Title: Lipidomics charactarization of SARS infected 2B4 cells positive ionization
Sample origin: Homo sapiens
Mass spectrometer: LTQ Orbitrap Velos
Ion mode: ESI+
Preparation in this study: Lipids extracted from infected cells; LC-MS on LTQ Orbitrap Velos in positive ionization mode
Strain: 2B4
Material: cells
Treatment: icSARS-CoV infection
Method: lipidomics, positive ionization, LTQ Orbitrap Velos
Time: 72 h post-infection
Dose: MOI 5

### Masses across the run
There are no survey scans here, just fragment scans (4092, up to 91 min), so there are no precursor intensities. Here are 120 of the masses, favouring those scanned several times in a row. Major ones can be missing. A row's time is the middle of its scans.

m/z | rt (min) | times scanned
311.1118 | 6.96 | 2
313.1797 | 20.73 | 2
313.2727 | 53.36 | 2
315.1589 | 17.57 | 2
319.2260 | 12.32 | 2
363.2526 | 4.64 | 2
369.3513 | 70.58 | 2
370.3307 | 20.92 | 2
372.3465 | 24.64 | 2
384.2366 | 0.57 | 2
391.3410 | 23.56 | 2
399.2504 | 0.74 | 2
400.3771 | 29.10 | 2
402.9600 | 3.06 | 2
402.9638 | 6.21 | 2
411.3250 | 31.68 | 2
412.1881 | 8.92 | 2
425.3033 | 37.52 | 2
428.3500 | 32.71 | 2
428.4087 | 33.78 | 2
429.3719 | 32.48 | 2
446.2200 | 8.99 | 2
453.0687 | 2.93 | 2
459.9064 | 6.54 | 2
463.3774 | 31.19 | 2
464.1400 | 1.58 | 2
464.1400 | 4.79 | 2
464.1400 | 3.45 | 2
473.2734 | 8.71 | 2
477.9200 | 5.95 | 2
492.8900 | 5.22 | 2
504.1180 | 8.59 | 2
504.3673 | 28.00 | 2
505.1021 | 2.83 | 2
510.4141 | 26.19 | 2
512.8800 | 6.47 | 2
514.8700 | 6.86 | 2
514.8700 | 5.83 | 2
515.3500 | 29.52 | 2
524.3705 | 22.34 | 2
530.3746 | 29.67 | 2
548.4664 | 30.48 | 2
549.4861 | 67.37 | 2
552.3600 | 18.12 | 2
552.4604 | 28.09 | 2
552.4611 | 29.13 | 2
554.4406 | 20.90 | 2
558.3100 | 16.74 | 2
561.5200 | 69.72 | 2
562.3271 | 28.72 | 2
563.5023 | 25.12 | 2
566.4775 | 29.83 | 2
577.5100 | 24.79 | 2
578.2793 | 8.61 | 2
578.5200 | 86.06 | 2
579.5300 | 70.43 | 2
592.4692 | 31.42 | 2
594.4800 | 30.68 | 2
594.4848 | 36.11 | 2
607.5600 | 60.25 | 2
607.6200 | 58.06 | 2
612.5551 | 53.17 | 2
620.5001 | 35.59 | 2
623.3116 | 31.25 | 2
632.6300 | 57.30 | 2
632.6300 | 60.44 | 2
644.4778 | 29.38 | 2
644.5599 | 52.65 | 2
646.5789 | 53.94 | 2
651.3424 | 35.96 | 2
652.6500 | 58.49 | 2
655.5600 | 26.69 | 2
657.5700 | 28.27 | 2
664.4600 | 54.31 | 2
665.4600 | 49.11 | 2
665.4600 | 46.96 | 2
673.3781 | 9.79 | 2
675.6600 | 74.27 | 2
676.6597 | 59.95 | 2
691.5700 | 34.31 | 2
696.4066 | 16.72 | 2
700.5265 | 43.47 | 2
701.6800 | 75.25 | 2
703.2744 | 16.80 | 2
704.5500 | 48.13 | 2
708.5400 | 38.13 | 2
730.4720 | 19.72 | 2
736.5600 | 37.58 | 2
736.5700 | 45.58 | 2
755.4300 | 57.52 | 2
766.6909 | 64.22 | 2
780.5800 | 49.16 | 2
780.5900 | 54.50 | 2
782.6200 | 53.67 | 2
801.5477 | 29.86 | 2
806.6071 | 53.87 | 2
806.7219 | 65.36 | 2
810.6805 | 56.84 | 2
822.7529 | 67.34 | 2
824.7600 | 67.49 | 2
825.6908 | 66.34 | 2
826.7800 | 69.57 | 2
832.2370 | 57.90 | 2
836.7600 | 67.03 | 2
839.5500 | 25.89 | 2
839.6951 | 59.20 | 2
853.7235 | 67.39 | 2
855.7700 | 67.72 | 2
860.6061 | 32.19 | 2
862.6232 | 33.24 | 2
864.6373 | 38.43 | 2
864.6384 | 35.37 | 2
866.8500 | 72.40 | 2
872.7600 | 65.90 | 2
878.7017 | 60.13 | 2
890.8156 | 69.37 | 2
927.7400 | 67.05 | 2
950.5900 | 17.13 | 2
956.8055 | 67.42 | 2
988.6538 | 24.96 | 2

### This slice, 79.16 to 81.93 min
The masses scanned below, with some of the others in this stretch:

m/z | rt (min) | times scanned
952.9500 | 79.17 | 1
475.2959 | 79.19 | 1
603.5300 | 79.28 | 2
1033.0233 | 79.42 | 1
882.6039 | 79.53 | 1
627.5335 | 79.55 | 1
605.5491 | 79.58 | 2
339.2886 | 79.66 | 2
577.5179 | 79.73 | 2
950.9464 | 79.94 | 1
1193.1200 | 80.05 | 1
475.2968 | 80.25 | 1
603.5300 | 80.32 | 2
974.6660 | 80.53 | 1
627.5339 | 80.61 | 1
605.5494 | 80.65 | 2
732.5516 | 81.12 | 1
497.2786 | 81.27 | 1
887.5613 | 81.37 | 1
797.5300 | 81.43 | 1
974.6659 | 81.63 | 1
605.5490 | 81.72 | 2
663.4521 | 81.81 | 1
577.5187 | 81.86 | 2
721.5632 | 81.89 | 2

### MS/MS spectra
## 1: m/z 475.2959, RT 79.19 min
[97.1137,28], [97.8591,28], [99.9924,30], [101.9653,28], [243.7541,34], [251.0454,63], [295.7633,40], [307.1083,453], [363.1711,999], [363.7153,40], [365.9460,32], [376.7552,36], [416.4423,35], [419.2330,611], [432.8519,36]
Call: C28H44O4P+; most likely C28H43O4P as [M+H]+. No structure assigned. Likely class: Organic phosphoric acids and derivatives.
Chance of each structure for C28H43O4P [M+H]+: bis(2,4-ditert-butylphenyl) hydrogen phosphate, CC(C)(C)c1ccc(OP(=O)(O)Oc2ccc(C(C)(C)C)cc2C(C)(C)C)c(C(C)(C)C)c1, p=35%; something else, p=65%
Peak assignments: 419.2330 = C24H36O4P+ loss of C4H8; 363.1711 = C20H28O4P+; 307.1083 = C16H20O4P+

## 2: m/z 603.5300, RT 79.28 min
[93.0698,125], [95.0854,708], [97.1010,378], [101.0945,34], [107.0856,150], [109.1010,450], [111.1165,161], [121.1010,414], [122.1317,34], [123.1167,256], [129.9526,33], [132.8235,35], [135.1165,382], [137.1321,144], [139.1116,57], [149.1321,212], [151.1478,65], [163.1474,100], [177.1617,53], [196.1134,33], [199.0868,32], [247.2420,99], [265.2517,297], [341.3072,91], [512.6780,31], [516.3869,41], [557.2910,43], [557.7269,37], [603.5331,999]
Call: C39H71O4+; most likely C39H72O5 as [M+H-H2O]+. No structure assigned. Likely class: Glycerolipids.
Peak assignments: 603.5331 = precursor; 265.2517 = C18H33O+; 247.2420 = C18H31+; 163.1474 = C12H19+; 151.1478 = C11H19+; 149.1321 = C11H17+; 139.1116 = C9H15O+; 137.1321 = C10H17+; 135.1165 = C10H15+; 123.1167 = C9H15+; 121.1010 = C9H13+; 111.1165 = C8H15+; 109.1010 = C8H13+; 107.0856 = C8H11+; 97.1010 = C7H13+; 95.0854 = C7H11+; 93.0698 = C7H9+

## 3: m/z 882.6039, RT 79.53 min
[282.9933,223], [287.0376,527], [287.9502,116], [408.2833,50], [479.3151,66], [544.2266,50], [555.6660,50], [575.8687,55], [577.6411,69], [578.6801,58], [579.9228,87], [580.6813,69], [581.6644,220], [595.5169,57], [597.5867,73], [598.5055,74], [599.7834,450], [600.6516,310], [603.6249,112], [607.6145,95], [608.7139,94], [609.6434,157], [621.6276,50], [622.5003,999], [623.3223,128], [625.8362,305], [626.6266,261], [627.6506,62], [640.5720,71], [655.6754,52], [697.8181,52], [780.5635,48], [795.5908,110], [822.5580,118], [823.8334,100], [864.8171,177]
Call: Best ion formula, uncertain: C45H89NO13P+. Another ion of the same compound would help confirm this.

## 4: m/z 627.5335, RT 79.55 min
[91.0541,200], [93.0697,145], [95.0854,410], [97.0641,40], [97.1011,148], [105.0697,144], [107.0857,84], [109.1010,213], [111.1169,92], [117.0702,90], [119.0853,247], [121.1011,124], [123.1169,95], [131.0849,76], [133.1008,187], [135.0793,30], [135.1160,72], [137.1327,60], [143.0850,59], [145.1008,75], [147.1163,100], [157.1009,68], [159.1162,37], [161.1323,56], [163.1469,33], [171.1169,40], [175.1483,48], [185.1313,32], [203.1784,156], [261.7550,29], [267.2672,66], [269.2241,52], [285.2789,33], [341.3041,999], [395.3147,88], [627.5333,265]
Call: C41H71O4+; most likely C41H72O5 as [M+H-H2O]+. No structure assigned. Likely class: Glycerolipids.
Peak assignments: 627.5333 = precursor; 395.3147 = C24H43O4+; 341.3041 = C21H41O3+; 267.2672 = C18H35O+; 203.1784 = C15H23+; 175.1483 = C13H19+; 161.1323 = C12H17+; 157.1009 = C12H13+; 147.1163 = C11H15+; 145.1008 = C11H13+; 143.0850 = C11H11+; 137.1327 = C10H17+; 135.1160 = C10H15+; 133.1008 = C10H13+; 131.0849 = C10H11+; 123.1169 = C9H15+; 121.1011 = C9H13+; 119.0853 = C9H11+; 117.0702 = C9H9+; 111.1169 = C8H15+; 109.1010 = C8H13+; 107.0857 = C8H11+; 105.0697 = C8H9+; 97.1011 = C7H13+; 95.0854 = C7H11+; 93.0697 = C7H9+; 91.0541 = C7H7+

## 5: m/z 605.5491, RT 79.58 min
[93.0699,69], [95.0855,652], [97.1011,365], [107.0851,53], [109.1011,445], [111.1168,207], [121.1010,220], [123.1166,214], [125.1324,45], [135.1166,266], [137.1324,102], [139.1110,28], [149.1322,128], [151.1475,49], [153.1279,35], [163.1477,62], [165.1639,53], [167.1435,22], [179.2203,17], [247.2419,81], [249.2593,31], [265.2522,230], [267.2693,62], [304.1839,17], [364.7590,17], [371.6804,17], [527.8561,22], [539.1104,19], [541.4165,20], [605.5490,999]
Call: C39H73O4+; most likely C39H74O5 as [M+H-H2O]+. No structure assigned. Likely class: Glycerolipids.
Peak assignments: 605.5490 = precursor; 265.2522 = C18H33O+; 247.2419 = C18H31+; 165.1639 = C12H21+; 163.1477 = C12H19+; 153.1279 = C10H17O+; 151.1475 = C11H19+; 149.1322 = C11H17+; 139.1110 = C9H15O+; 137.1324 = C10H17+; 135.1166 = C10H15+; 125.1324 = C9H17+; 123.1166 = C9H15+; 121.1010 = C9H13+; 111.1168 = C8H15+; 109.1011 = C8H13+; 107.0851 = C8H11+; 97.1011 = C7H13+; 95.0855 = C7H11+; 93.0699 = C7H9+

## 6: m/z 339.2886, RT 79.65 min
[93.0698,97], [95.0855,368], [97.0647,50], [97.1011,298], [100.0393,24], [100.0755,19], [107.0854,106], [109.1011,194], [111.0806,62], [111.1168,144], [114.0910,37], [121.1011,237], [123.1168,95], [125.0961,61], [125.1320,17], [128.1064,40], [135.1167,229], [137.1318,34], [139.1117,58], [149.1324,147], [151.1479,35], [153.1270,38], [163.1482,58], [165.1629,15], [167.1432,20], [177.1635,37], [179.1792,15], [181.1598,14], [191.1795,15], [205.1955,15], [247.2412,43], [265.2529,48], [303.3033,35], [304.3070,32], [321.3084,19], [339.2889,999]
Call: Composition C21H39O3+; not identified further.
Peak assignments: 339.2889 = precursor; 265.2529 = C18H33O+ loss of C3H6O2; 247.2412 = C18H31+ loss of C3H8O3; 205.1955 = C15H25+; 177.1635 = C13H21+; 167.1432 = C11H19O+; 165.1629 = C12H21+; 163.1482 = C12H19+; 153.1270 = C10H17O+; 151.1479 = C11H19+; 149.1324 = C11H17+; 139.1117 = C9H15O+; 137.1318 = C10H17+; 135.1167 = C10H15+; 125.1320 = C9H17+; 125.0961 = C8H13O+; 123.1168 = C9H15+; 121.1011 = C9H13+; 111.1168 = C8H15+; 111.0806 = C7H11O+; 109.1011 = C8H13+; 107.0854 = C8H11+; 97.1011 = C7H13+; 97.0647 = C6H9O+; 95.0855 = C7H11+; 93.0698 = C7H9+

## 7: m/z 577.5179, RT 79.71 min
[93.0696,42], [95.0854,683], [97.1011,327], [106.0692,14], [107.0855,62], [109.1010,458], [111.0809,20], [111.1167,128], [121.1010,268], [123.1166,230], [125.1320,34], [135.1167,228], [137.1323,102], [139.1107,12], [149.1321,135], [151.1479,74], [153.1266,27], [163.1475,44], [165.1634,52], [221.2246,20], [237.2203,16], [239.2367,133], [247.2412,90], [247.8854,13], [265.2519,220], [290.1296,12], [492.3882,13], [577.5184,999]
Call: Composition C37H69O4+; not identified further. Likely class: Glycerolipids.
Peak assignments: 577.5184 = precursor; 265.2519 = C18H33O+; 247.2412 = C18H31+; 239.2367 = C16H31O+; 165.1634 = C12H21+; 163.1475 = C12H19+; 151.1479 = C11H19+; 149.1321 = C11H17+; 137.1323 = C10H17+; 135.1167 = C10H15+; 125.1320 = C9H17+; 123.1166 = C9H15+; 121.1010 = C9H13+; 111.1167 = C8H15+; 109.1010 = C8H13+; 107.0855 = C8H11+; 97.1011 = C7H13+; 95.0854 = C7H11+; 93.0696 = C7H9+

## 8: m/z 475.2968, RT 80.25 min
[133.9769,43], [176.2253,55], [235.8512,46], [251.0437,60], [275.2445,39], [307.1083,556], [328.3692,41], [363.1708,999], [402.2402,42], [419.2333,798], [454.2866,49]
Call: C28H44O4P+; most likely C28H43O4P as [M+H]+. No structure assigned. Likely class: Organic phosphoric acids and derivatives.
Chance of each structure for C28H43O4P [M+H]+: bis(2,4-ditert-butylphenyl) hydrogen phosphate, CC(C)(C)c1ccc(OP(=O)(O)Oc2ccc(C(C)(C)C)cc2C(C)(C)C)c(C(C)(C)C)c1, p=35%; something else, p=65%
Peak assignments: 419.2333 = C24H36O4P+ loss of C4H8; 363.1708 = C20H28O4P+; 307.1083 = C16H20O4P+

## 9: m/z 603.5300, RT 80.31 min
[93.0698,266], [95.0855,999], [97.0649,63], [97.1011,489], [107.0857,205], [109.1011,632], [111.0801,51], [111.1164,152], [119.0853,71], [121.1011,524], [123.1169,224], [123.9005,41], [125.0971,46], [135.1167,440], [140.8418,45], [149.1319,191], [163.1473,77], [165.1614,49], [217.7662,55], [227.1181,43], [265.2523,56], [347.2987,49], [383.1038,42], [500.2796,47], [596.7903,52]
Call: C39H71O4+; most likely C39H72O5 as [M+H-H2O]+. No structure assigned. Likely class: Glycerolipids.
Peak assignments: 265.2523 = C18H33O+; 163.1473 = C12H19+; 149.1319 = C11H17+; 135.1167 = C10H15+; 123.1169 = C9H15+; 121.1011 = C9H13+; 119.0853 = C9H11+; 111.1164 = C8H15+; 111.0801 = C7H11O+; 109.1011 = C8H13+; 107.0857 = C8H11+; 97.1011 = C7H13+; 97.0649 = C6H9O+; 95.0855 = C7H11+; 93.0698 = C7H9+

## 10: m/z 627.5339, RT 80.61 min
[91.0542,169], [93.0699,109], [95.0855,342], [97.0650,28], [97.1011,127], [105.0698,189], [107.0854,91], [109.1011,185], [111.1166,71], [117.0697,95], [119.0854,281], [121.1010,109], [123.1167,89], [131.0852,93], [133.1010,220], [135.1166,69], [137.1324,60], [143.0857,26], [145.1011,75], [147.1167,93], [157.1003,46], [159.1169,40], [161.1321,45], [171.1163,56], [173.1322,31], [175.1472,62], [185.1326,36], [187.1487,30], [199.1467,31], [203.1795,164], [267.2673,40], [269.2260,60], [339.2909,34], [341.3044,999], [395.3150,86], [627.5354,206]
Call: C41H71O4+; most likely C41H72O5 as [M+H-H2O]+. No structure assigned. Likely class: Glycerolipids.
Peak assignments: 627.5354 = precursor; 395.3150 = C24H43O4+; 341.3044 = C21H41O3+; 269.2260 = C20H29+; 267.2673 = C18H35O+; 203.1795 = C15H23+; 175.1472 = C13H19+; 171.1163 = C13H15+; 161.1321 = C12H17+; 157.1003 = C12H13+; 147.1167 = C11H15+; 145.1011 = C11H13+; 137.1324 = C10H17+; 135.1166 = C10H15+; 133.1010 = C10H13+; 131.0852 = C10H11+; 123.1167 = C9H15+; 121.1010 = C9H13+; 119.0854 = C9H11+; 117.0697 = C9H9+; 111.1166 = C8H15+; 109.1011 = C8H13+; 107.0854 = C8H11+; 105.0698 = C8H9+; 97.1011 = C7H13+; 95.0855 = C7H11+; 93.0699 = C7H9+; 91.0542 = C7H7+

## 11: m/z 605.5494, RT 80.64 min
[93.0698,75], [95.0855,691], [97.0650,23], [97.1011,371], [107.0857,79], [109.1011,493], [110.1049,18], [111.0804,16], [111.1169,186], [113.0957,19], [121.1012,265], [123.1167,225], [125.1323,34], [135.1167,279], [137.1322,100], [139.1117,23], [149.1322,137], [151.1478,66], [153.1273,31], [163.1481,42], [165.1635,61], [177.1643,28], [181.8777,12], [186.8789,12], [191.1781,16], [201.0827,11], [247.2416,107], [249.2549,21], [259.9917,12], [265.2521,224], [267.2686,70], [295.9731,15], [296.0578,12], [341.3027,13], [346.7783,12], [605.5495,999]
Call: C39H73O4+; most likely C39H74O5 as [M+H-H2O]+. No structure assigned. Likely class: Glycerolipids.
Peak assignments: 605.5495 = precursor; 267.2686 = C18H35O+; 265.2521 = C18H33O+; 247.2416 = C18H31+; 177.1643 = C13H21+; 165.1635 = C12H21+; 163.1481 = C12H19+; 153.1273 = C10H17O+; 151.1478 = C11H19+; 149.1322 = C11H17+; 137.1322 = C10H17+; 135.1167 = C10H15+; 125.1323 = C9H17+; 123.1167 = C9H15+; 121.1012 = C9H13+; 111.1169 = C8H15+; 109.1011 = C8H13+; 107.0857 = C8H11+; 97.1011 = C7H13+; 95.0855 = C7H11+; 93.0698 = C7H9+

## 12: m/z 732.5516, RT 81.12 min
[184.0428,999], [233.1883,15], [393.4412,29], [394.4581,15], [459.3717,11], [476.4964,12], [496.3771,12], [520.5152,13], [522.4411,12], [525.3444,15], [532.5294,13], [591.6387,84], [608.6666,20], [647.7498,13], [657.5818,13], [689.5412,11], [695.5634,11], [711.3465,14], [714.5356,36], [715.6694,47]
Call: Best ion formula, uncertain: C40H79NO8P+.

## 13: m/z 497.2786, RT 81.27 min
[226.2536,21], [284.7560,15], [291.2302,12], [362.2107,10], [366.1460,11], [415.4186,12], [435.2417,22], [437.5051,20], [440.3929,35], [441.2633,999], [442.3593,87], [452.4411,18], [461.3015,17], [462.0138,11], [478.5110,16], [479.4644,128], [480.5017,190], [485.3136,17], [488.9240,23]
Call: Composition C28H43NaO4P+; not identified further. Another ion of the same compound would help confirm this. Much of the strong signal is not assigned to this ion.

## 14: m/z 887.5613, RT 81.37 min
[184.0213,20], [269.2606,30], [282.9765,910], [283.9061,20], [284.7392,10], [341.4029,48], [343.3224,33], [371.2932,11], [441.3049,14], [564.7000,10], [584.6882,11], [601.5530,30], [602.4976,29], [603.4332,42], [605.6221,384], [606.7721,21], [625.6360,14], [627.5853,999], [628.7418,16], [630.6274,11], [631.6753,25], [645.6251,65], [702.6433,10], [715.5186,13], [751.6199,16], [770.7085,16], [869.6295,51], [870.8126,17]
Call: Tentatively the lipid PI 36:1 (C45H85O13P, [M+Na]+). A better scan would help confirm this.
Peak assignments: 605.6221 = C41H81O2+; 603.4332 = C31H65NaO7P+

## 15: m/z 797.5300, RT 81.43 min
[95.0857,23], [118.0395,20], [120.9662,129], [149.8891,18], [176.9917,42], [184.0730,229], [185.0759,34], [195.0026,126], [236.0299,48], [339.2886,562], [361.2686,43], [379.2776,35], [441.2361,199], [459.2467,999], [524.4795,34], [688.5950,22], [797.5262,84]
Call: C42H79NaO10P+; most likely C42H79O10P as [M+Na]+. No structure assigned. Likely class: Glycerophospholipids.
Peak assignments: 797.5262 = precursor; 459.2467 = C21H41NaO7P+; 441.2361 = C21H39NaO6P+; 339.2886 = C21H39O3+; 195.0026 = C3H9NaO6P+; 176.9917 = C3H7NaO5P+

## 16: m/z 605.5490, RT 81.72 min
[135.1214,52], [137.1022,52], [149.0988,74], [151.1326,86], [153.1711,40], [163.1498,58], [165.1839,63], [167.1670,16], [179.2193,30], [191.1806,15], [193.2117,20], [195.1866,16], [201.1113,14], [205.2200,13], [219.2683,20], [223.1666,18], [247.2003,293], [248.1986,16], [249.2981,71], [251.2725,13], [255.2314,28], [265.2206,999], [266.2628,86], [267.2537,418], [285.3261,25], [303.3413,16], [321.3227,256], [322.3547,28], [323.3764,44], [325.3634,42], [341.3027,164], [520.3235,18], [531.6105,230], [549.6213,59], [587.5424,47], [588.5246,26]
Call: Best ion formula, uncertain: C39H73O4+. Much of the strong signal is not assigned to this ion.

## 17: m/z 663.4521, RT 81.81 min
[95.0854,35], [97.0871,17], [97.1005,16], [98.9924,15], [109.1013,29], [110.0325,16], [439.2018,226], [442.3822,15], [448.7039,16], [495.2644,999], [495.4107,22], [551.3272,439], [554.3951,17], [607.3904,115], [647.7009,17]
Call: [M+H]+ of C42H63O4P; probably Tris(2,4-di-tert-butylphenyl)phosphate, CC(C)(C)c1ccc(OP(=O)(Oc2ccc(C(C)(C)C)cc2C(C)(C)C)Oc2ccc(C(C)(C)C)cc2C(C)(C)C)c(C(C)(C)C)c1 or a near isomer. Likely class: Organic phosphoric acids and derivatives.
Chance of each structure for C42H63O4P [M+H]+: Tris(2,4-di-tert-butylphenyl)phosphate, CC(C)(C)c1ccc(OP(=O)(Oc2ccc(C(C)(C)C)cc2C(C)(C)C)Oc2ccc(C(C)(C)C)cc2C(C)(C)C)c(C(C)(C)C)c1, p=43%; tris(3,5-ditert-butylphenyl) phosphate, CC(C)(C)c1cc(OP(=O)(Oc2cc(C(C)(C)C)cc(C(C)(C)C)c2)Oc2cc(C(C)(C)C)cc(C(C)(C)C)c2)cc(C(C)(C)C)c1, p=4%; something else, p=53%
Peak assignments: 607.3904 = C38H56O4P+ loss of C4H8; 551.3272 = C34H48O4P+; 495.2644 = C30H40O4P+; 439.2018 = C26H32O4P+

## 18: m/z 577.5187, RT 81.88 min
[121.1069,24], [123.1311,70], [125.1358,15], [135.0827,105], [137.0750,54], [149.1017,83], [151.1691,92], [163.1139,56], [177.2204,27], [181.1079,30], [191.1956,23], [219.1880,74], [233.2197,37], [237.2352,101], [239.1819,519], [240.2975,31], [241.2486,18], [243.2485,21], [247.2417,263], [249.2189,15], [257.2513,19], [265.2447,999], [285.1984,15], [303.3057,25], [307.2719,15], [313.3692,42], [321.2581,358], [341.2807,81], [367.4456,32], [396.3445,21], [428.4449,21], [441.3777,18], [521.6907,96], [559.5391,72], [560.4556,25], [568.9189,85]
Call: Best ion formula, uncertain: C37H69O4+. A better scan would help confirm this. Much of the strong signal is not assigned to this ion.

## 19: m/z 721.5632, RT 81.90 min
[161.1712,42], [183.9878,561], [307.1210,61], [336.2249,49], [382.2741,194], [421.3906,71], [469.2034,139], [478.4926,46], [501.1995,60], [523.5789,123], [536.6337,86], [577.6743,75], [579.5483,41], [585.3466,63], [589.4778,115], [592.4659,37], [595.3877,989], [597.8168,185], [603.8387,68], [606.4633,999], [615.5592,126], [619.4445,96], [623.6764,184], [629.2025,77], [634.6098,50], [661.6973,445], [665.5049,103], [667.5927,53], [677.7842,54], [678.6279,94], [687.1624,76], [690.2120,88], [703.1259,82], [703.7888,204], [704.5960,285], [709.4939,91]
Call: Best ion formula, uncertain: C42H78N2O5P+. A better scan would help confirm this. Much of the strong signal is not assigned to this ion.

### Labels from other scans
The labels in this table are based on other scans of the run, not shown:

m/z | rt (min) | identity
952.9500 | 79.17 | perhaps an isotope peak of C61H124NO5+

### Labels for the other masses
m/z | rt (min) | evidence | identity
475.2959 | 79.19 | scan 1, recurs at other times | probably C28H43O4P [M+H]+ (perhaps background, or a peak's tail)
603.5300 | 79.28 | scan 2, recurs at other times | probably C39H72O5 [M+H-H2O]+ (perhaps background, or a peak's tail)
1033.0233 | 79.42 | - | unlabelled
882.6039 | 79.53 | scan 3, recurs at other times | tentatively C45H89NO13P+ (perhaps background, or a peak's tail)
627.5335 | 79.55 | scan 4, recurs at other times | probably C41H72O5 [M+H-H2O]+ (perhaps background, or a peak's tail)
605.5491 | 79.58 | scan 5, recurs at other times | probably C39H74O5 [M+H-H2O]+ (perhaps background, or a peak's tail)
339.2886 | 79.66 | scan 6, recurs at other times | C21H39O3+ (perhaps background, or a peak's tail)
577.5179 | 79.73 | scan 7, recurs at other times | C37H69O4+ (perhaps background, or a peak's tail)
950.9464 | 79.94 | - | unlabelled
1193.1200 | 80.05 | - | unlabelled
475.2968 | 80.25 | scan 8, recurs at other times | probably C28H43O4P [M+H]+ (perhaps background, or a peak's tail)
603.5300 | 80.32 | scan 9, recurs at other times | probably C39H72O5 [M+H-H2O]+ (perhaps background, or a peak's tail)
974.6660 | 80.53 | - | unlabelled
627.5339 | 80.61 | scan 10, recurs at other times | probably C41H72O5 [M+H-H2O]+ (perhaps background, or a peak's tail)
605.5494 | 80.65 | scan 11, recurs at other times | probably C39H74O5 [M+H-H2O]+ (perhaps background, or a peak's tail)
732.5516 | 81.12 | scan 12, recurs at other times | tentatively C40H79NO8P+ (perhaps background, or a peak's tail)
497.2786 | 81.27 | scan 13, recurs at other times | probably C28H43NaO4P+ (the spectrum may be mixed) (perhaps background, or a peak's tail)
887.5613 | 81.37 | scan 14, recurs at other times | tentatively PI 36:1, C45H85O13P [M+Na]+ (perhaps background, or a peak's tail)
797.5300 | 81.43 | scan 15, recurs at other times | probably C42H79O10P [M+Na]+ (perhaps background, or a peak's tail)
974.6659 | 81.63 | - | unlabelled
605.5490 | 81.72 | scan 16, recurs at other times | tentatively C39H73O4+ (the spectrum may be mixed) (perhaps background, or a peak's tail)
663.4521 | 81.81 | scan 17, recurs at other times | likely Tris(2,4-di-tert-butylphenyl)phosphate or an isomer, C42H63O4P [M+H]+, usually a lab contaminant (perhaps background, or a peak's tail)
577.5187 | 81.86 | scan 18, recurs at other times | tentatively C37H69O4+ (the spectrum may be mixed) (perhaps background, or a peak's tail)
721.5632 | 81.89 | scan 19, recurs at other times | tentatively C42H78N2O5P+ (the spectrum may be mixed) (perhaps background, or a peak's tail)